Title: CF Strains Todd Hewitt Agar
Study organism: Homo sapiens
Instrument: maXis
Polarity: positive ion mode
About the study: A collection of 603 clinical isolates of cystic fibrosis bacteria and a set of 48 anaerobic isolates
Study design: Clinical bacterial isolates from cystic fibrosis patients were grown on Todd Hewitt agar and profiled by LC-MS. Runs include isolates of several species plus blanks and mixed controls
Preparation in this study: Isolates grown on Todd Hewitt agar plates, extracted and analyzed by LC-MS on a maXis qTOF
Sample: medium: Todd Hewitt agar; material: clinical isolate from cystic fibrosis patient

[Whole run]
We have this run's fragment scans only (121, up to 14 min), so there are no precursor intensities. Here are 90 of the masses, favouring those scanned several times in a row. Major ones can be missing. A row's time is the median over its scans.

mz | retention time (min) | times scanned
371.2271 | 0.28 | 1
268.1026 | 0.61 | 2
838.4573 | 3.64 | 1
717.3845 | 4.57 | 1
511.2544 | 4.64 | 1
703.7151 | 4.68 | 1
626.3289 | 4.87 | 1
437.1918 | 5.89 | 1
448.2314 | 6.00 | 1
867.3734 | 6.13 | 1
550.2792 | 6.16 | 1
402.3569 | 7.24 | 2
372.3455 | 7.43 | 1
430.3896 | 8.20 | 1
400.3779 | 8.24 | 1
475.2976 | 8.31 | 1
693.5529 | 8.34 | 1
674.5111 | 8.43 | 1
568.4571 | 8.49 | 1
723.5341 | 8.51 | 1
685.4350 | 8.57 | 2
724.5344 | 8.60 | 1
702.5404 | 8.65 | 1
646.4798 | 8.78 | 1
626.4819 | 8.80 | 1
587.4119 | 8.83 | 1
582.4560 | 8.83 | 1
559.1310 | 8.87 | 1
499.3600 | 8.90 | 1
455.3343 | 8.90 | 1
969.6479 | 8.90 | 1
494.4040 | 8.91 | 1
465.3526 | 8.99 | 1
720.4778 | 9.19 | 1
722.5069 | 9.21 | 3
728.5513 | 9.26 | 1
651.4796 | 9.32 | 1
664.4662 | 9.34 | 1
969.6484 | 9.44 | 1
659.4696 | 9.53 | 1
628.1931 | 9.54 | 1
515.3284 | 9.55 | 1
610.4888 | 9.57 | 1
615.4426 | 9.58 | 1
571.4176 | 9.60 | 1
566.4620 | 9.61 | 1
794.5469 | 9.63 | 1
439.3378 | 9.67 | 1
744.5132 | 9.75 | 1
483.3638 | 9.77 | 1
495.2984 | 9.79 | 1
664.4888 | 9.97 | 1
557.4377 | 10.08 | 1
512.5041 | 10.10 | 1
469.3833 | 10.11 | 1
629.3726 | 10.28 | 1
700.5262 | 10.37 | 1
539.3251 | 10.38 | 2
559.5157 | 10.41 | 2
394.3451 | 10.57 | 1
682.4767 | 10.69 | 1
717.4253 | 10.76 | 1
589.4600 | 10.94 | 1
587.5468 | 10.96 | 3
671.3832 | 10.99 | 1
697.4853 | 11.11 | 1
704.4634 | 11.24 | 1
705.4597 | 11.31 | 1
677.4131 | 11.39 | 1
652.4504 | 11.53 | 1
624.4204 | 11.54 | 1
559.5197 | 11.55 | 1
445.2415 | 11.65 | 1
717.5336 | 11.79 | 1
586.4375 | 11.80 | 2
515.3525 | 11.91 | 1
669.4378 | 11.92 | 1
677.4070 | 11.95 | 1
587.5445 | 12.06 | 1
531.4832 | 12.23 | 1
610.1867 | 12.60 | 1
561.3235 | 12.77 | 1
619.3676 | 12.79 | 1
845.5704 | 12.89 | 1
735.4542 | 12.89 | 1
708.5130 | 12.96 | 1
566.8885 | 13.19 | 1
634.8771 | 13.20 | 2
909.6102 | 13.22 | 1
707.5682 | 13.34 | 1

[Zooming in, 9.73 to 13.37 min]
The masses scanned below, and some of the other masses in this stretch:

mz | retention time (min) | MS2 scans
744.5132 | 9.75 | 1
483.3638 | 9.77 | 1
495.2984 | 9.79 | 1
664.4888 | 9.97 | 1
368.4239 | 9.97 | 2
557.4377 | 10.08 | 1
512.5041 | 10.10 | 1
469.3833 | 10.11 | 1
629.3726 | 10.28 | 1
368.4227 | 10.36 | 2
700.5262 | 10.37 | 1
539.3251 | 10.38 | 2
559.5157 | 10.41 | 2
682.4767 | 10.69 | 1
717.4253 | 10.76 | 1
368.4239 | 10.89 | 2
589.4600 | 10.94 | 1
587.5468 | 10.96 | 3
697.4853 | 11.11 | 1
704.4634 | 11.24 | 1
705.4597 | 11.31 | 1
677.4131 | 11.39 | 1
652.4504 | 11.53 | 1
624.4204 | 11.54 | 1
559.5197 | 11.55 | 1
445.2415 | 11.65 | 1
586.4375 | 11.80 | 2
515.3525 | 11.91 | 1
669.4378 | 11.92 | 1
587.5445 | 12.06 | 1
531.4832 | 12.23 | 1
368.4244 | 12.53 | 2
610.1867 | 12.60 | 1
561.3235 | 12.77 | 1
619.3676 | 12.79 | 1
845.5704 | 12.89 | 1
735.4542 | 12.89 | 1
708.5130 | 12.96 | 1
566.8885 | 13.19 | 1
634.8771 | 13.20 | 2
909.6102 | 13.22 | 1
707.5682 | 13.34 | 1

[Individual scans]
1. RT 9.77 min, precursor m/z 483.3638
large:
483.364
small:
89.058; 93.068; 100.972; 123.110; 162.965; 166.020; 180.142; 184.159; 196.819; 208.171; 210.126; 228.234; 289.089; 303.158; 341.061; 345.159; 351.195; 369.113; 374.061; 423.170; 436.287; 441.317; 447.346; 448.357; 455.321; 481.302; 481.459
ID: Ion formula probably C26H52NaO6+. This ion alone may not settle the call.

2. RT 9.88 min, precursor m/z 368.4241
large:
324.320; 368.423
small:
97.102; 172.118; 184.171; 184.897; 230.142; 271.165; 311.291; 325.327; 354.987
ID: Ion formula probably C25H54N+.

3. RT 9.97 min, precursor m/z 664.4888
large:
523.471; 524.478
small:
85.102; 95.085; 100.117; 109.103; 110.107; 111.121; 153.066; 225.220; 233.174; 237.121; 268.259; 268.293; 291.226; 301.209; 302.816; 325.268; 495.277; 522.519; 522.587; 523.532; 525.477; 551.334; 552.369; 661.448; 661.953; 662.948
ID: Level 3: PE 30:0 | C35H70NO8P | [M+H]+.

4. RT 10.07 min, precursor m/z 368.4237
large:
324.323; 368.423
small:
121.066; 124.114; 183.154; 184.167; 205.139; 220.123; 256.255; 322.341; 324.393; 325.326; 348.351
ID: Ion formula probably C25H54N+. This scan alone may not settle the call.

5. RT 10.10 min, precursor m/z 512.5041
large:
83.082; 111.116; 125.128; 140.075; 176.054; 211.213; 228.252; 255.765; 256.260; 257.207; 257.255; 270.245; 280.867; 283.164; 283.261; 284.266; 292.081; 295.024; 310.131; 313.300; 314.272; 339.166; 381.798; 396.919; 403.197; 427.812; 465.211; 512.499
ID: Ion formula probably C32H66NO3+. Much of the strong signal is not assigned to this ion.

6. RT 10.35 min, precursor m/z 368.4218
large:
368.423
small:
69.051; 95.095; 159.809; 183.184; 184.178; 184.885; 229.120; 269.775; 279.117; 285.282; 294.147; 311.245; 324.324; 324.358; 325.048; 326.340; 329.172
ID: Ion formula probably C25H54N+. This scan alone may not settle the call.

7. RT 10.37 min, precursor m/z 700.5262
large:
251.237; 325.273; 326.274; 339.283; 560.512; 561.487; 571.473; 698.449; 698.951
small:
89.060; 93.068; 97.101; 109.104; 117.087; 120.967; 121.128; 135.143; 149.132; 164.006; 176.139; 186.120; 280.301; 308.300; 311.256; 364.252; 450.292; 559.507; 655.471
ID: Ion formula probably C39H75NO7P+. Likely class: Glycerophospholipids.

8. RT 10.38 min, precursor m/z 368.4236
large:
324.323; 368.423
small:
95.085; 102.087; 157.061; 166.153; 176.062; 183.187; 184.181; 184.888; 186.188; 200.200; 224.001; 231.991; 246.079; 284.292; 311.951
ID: Ion formula C25H54N+; adduct and structure open. This scan alone may not settle the call.

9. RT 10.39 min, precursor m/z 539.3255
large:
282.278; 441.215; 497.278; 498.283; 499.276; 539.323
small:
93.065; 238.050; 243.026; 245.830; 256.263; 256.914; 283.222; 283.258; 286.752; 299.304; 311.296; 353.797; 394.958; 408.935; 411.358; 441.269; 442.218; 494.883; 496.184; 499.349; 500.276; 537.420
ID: Likely formula C31H49O4P ([M+Na]+, ion C31H49NaO4P+). Likely class: Organic phosphoric acids and derivatives. This ion alone may not settle the call.

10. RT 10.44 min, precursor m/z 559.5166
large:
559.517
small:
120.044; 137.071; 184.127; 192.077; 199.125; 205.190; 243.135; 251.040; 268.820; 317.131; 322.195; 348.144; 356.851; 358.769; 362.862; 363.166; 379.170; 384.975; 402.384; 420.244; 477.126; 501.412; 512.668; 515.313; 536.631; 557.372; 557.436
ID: Ion formula probably C34H68N2NaO2+. This ion alone may not settle the call.

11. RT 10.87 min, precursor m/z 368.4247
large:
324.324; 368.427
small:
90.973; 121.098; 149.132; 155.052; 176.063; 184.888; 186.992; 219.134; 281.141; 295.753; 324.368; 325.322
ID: Ion formula probably C25H54N+. This scan alone may not settle the call.

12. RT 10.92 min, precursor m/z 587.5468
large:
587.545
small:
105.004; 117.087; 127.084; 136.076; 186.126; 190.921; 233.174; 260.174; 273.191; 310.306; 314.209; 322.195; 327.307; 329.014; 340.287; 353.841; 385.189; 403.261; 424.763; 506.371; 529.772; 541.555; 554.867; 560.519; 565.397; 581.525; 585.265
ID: Ion formula probably C36H72N2NaO2+. This ion alone may not settle the call.

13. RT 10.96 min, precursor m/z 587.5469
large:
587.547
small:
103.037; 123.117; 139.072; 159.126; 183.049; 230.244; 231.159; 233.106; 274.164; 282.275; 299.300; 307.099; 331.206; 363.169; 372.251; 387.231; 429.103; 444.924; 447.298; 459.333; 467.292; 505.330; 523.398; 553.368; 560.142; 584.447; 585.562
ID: Ion formula probably C36H72N2NaO2+. This ion alone may not settle the call.

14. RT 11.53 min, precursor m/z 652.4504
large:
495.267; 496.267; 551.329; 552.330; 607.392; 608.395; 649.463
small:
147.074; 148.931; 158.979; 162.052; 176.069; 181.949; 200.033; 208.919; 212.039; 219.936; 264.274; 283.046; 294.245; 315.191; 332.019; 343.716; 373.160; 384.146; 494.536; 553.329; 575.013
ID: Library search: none. Formula candidates: C33H67NO9P+, score 0.08. Mass differences fit C2H7N to 607.392.

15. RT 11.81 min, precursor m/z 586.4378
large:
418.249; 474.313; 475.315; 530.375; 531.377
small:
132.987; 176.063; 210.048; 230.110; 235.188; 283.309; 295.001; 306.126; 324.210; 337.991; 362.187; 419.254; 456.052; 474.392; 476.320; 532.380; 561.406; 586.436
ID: Likely formula C36H60NO3P ([M+H]+, ion C36H61NO3P+).
Possible structures for C36H60NO3P [M+H]+ (probability): CCCCN(CCCC)P(=O)(Oc1ccc(C(C)(C)C)cc1C(C)(C)C)Oc1ccc(C(C)(C)C)cc1C(C)(C)C (in silico) 11% | CC(C)(C)c1cc(C(C)(C)C)c(OP(N)(=O)Oc2c(C(C)(C)C)cc(C(C)(C)C)cc2C(C)(C)C)c(C(C)(C)C)c1 (in silico) 3% | something else 86%

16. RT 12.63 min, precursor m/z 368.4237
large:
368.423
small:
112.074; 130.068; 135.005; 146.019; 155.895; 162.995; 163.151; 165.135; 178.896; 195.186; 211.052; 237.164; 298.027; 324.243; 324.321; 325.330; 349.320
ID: Ion formula probably C25H54N+. This scan alone may not settle the call. Much of the strong signal is not assigned to this ion.

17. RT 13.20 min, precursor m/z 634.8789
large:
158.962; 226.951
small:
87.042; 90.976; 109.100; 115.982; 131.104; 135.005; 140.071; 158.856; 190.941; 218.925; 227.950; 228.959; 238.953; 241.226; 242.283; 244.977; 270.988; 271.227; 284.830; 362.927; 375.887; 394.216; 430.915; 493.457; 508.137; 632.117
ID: Reads as salt cluster ion. This scan alone may not settle the call.

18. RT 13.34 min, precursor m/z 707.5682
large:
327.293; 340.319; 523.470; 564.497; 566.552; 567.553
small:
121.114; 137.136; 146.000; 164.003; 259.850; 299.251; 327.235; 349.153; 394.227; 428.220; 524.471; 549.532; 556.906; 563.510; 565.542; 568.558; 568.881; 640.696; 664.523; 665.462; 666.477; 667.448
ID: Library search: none. No confident formula. Mass differences fit C2H8NO4P to 566.552.

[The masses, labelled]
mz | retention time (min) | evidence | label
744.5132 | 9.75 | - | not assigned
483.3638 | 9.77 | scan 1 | tentatively C26H52NaO6+
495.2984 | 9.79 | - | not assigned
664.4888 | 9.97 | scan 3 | PE 30:0, C35H70NO8P [M+H]+
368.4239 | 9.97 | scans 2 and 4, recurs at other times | tentatively C25H54N+ (perhaps background, or a peak's tail)
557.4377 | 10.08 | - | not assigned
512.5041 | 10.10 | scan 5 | tentatively C32H66NO3+ (the spectrum may be mixed)
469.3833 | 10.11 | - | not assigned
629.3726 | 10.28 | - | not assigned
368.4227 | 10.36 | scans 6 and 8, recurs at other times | tentatively C25H54N+ (perhaps background, or a peak's tail)
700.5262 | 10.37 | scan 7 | tentatively C39H75NO7P+
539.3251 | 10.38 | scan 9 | probably C31H49O4P [M+Na]+
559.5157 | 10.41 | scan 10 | tentatively C34H68N2NaO2+
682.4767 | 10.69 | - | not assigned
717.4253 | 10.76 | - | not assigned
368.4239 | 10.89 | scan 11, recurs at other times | tentatively C25H54N+ (perhaps background, or a peak's tail)
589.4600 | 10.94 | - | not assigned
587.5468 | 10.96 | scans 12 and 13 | tentatively C36H72N2NaO2+
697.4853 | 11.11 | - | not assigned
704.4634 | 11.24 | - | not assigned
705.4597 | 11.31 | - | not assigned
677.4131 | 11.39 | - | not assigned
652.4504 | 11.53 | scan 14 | not assigned
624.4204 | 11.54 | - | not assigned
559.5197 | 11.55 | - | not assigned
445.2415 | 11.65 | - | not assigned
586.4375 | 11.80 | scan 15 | probably C36H60NO3P [M+H]+
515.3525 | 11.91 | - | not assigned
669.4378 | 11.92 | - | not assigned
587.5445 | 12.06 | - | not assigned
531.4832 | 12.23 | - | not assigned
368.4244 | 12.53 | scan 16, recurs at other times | tentatively C25H54N+ (the spectrum may be mixed) (perhaps background, or a peak's tail)
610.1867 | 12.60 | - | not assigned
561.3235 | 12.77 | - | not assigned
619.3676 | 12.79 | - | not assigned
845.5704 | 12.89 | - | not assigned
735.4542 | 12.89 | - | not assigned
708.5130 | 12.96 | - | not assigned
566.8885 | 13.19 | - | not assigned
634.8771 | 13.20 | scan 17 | probably a salt cluster ion
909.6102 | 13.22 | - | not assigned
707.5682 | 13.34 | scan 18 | not assigned